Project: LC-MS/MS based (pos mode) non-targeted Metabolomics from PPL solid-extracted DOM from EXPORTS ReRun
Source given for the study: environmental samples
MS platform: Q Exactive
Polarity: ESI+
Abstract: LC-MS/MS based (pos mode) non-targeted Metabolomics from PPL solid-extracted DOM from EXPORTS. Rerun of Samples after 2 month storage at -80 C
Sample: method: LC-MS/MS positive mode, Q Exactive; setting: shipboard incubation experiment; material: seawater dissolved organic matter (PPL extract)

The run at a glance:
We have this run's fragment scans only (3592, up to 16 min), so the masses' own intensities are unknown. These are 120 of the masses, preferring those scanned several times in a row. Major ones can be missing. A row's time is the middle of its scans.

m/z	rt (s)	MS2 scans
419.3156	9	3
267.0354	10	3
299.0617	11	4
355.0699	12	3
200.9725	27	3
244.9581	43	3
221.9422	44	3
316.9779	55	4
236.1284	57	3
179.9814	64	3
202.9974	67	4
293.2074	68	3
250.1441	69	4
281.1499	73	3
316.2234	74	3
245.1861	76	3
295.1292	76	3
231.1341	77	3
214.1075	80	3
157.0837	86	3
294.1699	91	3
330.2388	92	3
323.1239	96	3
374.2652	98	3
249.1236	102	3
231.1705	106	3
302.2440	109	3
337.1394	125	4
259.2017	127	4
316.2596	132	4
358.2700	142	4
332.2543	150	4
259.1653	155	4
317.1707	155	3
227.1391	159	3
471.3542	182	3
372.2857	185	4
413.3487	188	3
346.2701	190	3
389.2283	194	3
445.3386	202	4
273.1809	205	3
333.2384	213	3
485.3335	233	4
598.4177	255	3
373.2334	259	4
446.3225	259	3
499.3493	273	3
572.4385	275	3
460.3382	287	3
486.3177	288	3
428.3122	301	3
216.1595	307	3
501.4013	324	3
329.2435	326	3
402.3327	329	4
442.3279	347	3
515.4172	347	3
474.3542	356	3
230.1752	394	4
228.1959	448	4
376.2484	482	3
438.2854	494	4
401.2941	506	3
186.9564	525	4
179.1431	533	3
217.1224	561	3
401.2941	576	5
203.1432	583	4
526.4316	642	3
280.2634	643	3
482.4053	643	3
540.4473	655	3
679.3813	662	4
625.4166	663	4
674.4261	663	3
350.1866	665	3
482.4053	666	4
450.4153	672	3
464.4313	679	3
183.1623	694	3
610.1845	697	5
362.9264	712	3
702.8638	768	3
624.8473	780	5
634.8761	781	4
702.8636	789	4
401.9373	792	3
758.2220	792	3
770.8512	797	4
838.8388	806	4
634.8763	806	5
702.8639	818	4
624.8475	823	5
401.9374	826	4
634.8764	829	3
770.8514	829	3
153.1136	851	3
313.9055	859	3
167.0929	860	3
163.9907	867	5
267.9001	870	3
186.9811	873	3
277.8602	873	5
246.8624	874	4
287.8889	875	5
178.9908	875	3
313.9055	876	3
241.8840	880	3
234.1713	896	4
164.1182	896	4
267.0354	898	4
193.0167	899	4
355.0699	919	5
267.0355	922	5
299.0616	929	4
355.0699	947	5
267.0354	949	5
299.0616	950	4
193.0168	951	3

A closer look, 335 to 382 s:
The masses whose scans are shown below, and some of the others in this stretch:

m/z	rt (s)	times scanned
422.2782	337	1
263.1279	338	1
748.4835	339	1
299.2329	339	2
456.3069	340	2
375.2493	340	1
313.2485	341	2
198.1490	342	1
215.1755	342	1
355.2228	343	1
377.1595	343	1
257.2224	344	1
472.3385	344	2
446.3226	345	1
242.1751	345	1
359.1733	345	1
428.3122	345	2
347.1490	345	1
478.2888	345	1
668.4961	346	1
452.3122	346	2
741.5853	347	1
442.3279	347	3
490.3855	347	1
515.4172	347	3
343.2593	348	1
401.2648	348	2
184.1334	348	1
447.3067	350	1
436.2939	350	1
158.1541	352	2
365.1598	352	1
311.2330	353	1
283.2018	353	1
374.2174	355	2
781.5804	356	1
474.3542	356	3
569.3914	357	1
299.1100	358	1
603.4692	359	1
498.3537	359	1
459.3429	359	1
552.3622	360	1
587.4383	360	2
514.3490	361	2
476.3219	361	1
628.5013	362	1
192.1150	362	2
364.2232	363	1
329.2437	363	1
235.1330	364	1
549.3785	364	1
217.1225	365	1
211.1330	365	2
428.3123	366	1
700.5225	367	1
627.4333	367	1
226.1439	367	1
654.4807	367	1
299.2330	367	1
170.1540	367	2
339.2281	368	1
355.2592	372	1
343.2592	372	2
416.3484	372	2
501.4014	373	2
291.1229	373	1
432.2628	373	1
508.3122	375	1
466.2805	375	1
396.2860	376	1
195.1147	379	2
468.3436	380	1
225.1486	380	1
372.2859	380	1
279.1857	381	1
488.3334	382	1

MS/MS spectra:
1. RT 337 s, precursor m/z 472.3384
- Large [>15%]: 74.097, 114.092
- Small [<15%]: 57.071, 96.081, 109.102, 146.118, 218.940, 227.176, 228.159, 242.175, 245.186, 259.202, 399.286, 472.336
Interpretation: Ion C24H46N3O6+, likely [M+H]+ of C24H45N3O6; structure open.

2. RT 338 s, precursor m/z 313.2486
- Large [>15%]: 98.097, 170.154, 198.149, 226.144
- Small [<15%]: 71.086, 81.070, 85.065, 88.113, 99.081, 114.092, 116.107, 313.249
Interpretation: Ion formula C17H33N2O3+; adduct and structure open.

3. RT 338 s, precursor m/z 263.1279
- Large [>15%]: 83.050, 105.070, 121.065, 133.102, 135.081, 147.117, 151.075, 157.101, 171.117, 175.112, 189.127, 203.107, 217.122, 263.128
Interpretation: Assigned product ions: 217.122 C14H17O2+, 151.075 C9H11O2+. Ion formula C15H19O4+; adduct and structure open.

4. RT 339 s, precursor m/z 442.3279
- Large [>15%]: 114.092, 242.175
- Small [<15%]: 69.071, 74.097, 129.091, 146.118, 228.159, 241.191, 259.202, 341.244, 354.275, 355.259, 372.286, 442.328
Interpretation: Ion formula C23H44N3O5+; adduct and structure open. Likely class: Fatty Acyls.

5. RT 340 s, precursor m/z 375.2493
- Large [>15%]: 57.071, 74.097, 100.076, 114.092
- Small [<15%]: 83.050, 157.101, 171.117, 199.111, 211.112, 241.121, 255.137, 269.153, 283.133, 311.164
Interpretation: By mass alone: 157.101 C12H13+, 114.092 C6H12NO+, 100.076 C5H10NO+, 74.097 C4H12N+, 57.071 C4H9+. Ranked ion formulas (unconfirmed): C18H35N2O6+ 0.34.

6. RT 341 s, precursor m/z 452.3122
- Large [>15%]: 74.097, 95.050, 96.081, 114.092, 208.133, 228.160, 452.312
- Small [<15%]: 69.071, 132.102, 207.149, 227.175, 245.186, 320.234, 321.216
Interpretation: Fragments: 228.160 C12H22NO3+, 208.133 C12H18NO2+, 114.092 C6H12NO+, 96.081 C6H10N+, 95.050 C6H7O+, 74.097 C4H12N+. Ion C24H42N3O5+, likely [M+H]+ of C24H41N3O5; structure open.

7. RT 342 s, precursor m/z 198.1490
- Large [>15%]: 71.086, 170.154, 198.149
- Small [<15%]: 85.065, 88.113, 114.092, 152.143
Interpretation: Ion formula C11H20NO2+; adduct and structure open.

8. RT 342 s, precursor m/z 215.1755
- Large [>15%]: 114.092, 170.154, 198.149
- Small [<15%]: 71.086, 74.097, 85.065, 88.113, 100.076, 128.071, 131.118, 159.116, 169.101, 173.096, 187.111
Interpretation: Ion C11H23N2O2+, likely [M+H]+ of C11H22N2O2; structure open.

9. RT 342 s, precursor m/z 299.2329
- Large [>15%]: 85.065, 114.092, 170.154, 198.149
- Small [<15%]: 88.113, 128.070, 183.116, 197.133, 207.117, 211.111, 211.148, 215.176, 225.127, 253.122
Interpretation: Assigned ions: 198.149 C11H20NO2+, 170.154 C10H20NO+, 114.092 C6H12NO+, 85.065 C5H9O+. Ion formula C16H31N2O3+; adduct and structure open.

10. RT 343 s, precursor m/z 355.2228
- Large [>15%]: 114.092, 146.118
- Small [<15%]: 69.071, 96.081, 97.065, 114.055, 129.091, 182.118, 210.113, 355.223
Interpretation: Ion formula C18H31N2O5+; adduct and structure open.

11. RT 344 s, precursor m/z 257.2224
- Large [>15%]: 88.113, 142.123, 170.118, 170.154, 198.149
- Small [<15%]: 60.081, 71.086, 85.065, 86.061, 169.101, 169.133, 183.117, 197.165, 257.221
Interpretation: Ion formula C14H29N2O2+; adduct and structure open.

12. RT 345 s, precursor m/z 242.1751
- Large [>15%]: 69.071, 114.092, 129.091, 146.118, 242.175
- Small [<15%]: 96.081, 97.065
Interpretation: Assigned ions: 146.118 C7H16NO2+, 129.091 C7H13O2+, 114.092 C6H12NO+, 97.065 C6H9O+, 96.081 C6H10N+, 69.071 C5H9+. Ion formula C13H24NO3+; adduct and structure open.

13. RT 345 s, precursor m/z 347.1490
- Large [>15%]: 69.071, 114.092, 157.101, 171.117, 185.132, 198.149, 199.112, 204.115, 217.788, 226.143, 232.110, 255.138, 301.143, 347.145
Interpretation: Neutral losses: CH2O2 to 301.143, C6H8O6 to 171.117. Ion C19H23O6+, likely [M+H]+ of C19H22O6; structure open.

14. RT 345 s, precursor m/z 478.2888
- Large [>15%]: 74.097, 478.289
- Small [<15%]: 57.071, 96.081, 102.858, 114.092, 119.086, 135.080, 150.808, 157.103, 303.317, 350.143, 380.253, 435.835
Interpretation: By mass alone: 114.092 C6H12NO+, 74.097 C4H12N+, 57.071 C4H9+. Ranked ion formulas (unconfirmed): C23H41N3NaO6+ 0.09.

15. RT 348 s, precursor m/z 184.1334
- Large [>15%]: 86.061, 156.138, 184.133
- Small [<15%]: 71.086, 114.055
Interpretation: Ion formula C10H18NO2+; adduct and structure open.

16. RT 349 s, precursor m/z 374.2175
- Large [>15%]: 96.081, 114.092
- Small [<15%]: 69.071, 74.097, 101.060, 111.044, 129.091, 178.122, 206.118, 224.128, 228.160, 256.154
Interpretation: Assigned ions: 256.154 C13H22NO4+, 228.160 C12H22NO3+, 224.128 C12H18NO3+, 114.092 C6H12NO+, 101.060 C5H9O2+, 96.081 C6H10N+. Ion C18H32NO7+, likely [M+H]+ of C18H31NO7; structure open.

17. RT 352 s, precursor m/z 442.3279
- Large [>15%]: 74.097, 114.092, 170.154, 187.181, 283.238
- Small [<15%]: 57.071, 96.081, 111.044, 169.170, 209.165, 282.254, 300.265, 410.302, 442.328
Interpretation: Ion formula C23H44N3O5+; adduct and structure open. Likely class: Fatty Acyls.

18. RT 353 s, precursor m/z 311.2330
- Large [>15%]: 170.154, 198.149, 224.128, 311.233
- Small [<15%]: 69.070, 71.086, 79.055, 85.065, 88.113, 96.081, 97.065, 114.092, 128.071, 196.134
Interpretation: Ion formula C17H31N2O3+; adduct and structure open.

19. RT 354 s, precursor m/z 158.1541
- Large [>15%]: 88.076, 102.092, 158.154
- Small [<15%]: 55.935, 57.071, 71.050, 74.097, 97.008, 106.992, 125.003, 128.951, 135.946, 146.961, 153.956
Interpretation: Fragment formulas: 102.092 C5H12NO+, 88.076 C4H10NO+, 74.097 C4H12N+, 71.050 C4H7O+, 57.071 C4H9+. Ion C9H20NO+, likely [M+H]+ of C9H19NO; structure open.
Chance of each structure for C9H19NO [M+H]+:
- Nonanamide, CCCCCCCCC(N)=O (0.41)
- not listed (0.59)

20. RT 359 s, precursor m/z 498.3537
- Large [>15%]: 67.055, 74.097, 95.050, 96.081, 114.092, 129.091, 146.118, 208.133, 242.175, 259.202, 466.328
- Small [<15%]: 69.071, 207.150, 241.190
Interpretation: Fragment formulas: 242.175 C13H24NO3+, 208.133 C12H18NO2+, 114.092 C6H12NO+, 96.081 C6H10N+, 95.050 C6H7O+, 74.097 C4H12N+. Ion C26H48N3O6+, likely [M+H]+ of C26H47N3O6; structure open.

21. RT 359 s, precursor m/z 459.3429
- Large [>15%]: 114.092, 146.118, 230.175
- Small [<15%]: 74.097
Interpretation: Fragments: 230.175 C12H24NO3+, 146.118 C7H16NO2+, 114.092 C6H12NO+. Ion formula C24H47N2O6+; adduct and structure open.
Chance of each structure for C12H23NO3 [2M+H]+:
- 6-(hexanoylamino)hexanoic acid, CCCCCC(=O)NCCCCCC(=O)O (0.29)
- methyl 6-(pentanoylamino)hexanoate, CCCCC(=O)NCCCCCC(=O)OC (0.08)
- 6-(4-methylpentanoylamino)hexanoic acid, CC(C)CCC(=O)NCCCCCC(=O)O (0.06)
- 6-(3-methylpentanoylamino)hexanoic acid, CCC(C)CC(=O)NCCCCCC(=O)O (0.05)
- not listed (0.52)

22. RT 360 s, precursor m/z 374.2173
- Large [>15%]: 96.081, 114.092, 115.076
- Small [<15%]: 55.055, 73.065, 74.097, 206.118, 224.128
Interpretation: Ion C18H32NO7+, likely [M+H]+ of C18H31NO7; structure open.

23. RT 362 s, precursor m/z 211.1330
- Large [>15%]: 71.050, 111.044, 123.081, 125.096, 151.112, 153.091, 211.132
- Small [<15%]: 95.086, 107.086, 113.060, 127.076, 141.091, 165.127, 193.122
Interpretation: Ion formula C12H19O3+; adduct and structure open.

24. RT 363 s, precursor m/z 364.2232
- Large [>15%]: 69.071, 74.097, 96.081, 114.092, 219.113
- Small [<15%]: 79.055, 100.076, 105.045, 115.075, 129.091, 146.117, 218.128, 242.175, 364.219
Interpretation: Fragments: 96.081 C6H10N+, 74.097 C4H12N+. Ion C19H30N3O4+, likely [M+H]+ of C19H29N3O4; structure open. Likely class: Pyridines and derivatives.
Chance of each structure for C19H29N3O4 [M+H]+:
- COC(=O)CCCCCNC(=O)CCCCCNC(=O)c1ccccn1 (in silico) (0.17)
- not listed (0.83)

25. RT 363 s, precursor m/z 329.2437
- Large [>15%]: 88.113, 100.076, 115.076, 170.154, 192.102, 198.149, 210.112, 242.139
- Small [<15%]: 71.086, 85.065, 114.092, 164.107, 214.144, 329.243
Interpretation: Ion formula C17H33N2O4+; adduct and structure open.

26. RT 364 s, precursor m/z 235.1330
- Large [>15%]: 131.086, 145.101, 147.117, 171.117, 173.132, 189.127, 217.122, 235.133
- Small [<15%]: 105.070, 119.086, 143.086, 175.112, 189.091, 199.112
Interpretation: Assigned ions: 189.127 C13H17O+, 171.117 C13H15+, 145.101 C11H13+, 131.086 C10H11+. Ion C14H19O3+, likely [M+H]+ of C14H18O3; structure open.

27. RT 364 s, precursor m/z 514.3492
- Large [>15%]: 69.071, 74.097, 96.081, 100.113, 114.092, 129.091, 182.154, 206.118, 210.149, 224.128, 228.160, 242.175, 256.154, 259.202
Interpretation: Fragment formulas: 210.149 C12H20NO2+, 182.154 C11H20NO+, 114.092 C6H12NO+, 100.113 C6H14N+. Ion C26H48N3O7+, likely [M+H]+ of C26H47N3O7; structure open.
Chance of each structure for C26H47N3O7 [M+H]+:
- COC(=O)CCCCCNC(=O)CCCCCNC(=O)CCCCCNC(=O)CCCCC(=O)OC (0.46)
- not listed (0.54)

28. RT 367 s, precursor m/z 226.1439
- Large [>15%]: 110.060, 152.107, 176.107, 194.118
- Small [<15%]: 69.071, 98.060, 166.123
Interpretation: Peaks explained: 194.118 C11H16NO2+, 176.107 C11H14NO+, 152.107 C9H14NO+. Ion C12H20NO3+, likely [M+H]+ of C12H19NO3; structure open.

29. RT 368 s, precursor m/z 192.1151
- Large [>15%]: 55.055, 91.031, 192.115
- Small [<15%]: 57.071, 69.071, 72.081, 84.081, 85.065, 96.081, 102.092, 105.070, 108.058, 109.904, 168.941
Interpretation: Assigned ions: 102.092 C5H12NO+, 91.031 C4H8Cl+, 55.055 C4H7+. Ion C9H19ClNO+, likely [M+H]+ of C9H18ClNO; structure open.
Chance of each structure for C9H18ClNO [M+H]+:
- N-(4-chlorobutyl)pentanamide, CCCCC(=O)NCCCCCl (0.43)
- N-(4-chlorobutyl)-3-methylbutanamide, CC(C)CC(=O)NCCCCCl (0.18)
- not listed (0.39)

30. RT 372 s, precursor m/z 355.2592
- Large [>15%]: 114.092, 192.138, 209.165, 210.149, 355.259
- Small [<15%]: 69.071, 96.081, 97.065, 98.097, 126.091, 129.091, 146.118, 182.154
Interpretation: Ion formula C19H35N2O4+; adduct and structure open.

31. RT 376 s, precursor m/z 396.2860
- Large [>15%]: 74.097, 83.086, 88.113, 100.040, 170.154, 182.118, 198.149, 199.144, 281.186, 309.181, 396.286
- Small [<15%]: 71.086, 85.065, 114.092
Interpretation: Fragment formulas: 198.149 C11H20NO2+, 182.118 C10H16NO2+, 170.154 C10H20NO+. Ion formula C21H38N3O4+; adduct and structure open.

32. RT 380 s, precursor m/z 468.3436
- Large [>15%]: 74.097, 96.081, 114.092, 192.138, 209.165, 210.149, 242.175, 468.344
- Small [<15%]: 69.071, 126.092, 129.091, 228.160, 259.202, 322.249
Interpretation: Tentative composition C25H46N3O5+.

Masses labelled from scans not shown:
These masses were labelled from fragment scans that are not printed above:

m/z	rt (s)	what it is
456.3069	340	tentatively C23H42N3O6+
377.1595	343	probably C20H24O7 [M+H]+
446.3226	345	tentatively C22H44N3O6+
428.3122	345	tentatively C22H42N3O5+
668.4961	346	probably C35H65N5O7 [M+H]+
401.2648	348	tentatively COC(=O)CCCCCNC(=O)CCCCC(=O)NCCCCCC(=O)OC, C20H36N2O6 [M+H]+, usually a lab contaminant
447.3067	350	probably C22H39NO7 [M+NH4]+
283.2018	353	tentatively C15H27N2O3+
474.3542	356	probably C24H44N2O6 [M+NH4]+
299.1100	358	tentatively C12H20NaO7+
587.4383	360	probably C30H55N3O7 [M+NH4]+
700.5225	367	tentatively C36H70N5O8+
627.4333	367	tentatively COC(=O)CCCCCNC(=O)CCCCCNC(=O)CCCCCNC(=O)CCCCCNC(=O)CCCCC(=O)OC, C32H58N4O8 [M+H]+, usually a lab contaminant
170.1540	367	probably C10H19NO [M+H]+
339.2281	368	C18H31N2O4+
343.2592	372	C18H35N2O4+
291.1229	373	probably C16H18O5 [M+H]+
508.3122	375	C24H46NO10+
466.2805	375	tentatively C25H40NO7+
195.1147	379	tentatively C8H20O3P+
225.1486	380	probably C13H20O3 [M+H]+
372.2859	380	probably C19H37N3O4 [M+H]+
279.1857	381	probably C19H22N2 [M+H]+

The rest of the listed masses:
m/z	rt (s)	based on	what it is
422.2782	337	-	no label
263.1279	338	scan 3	C15H19O4+
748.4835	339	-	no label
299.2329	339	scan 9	C16H31N2O3+
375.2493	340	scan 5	no label
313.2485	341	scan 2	C17H33N2O3+
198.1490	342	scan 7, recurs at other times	C11H20NO2+ (perhaps background, or a peak's tail)
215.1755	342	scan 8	probably C11H22N2O2 [M+H]+
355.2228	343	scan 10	C18H31N2O5+
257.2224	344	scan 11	C14H29N2O2+
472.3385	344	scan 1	probably C24H45N3O6 [M+H]+
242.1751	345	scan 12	C13H24NO3+
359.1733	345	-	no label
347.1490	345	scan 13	probably C19H22O6 [M+H]+
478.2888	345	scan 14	no label
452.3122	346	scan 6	probably C24H41N3O5 [M+H]+
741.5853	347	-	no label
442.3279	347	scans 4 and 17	C23H44N3O5+
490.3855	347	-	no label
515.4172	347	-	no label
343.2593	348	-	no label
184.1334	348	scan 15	C10H18NO2+
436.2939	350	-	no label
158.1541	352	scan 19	probably C9H19NO [M+H]+
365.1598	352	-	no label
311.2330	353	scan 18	C17H31N2O3+
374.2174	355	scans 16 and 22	probably C18H31NO7 [M+H]+
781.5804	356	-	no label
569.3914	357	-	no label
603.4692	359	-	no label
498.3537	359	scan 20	probably C26H47N3O6 [M+H]+
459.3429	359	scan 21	C24H47N2O6+
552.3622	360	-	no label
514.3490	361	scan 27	probably C26H47N3O7 [M+H]+
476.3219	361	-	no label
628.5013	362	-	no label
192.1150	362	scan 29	probably C9H18ClNO [M+H]+
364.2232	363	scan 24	probably C19H29N3O4 [M+H]+
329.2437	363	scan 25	C17H33N2O4+
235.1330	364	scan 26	probably C14H18O3 [M+H]+
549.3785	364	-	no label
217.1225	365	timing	probably [M+H-H2O]+ of the molecule that gives 235.1330 (C14H18O3)
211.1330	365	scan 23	C12H19O3+
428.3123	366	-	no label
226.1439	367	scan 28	probably C12H19NO3 [M+H]+
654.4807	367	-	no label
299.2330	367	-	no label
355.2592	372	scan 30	C19H35N2O4+
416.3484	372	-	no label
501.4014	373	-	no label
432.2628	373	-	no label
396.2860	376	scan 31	C21H38N3O4+
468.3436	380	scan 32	tentatively C25H46N3O5+
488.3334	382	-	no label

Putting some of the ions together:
- At 364 s, 2 masses probably come from one molecule, C14H18O3: 235.1330 [M+H]+ and 217.1225 [M+H-H2O]+.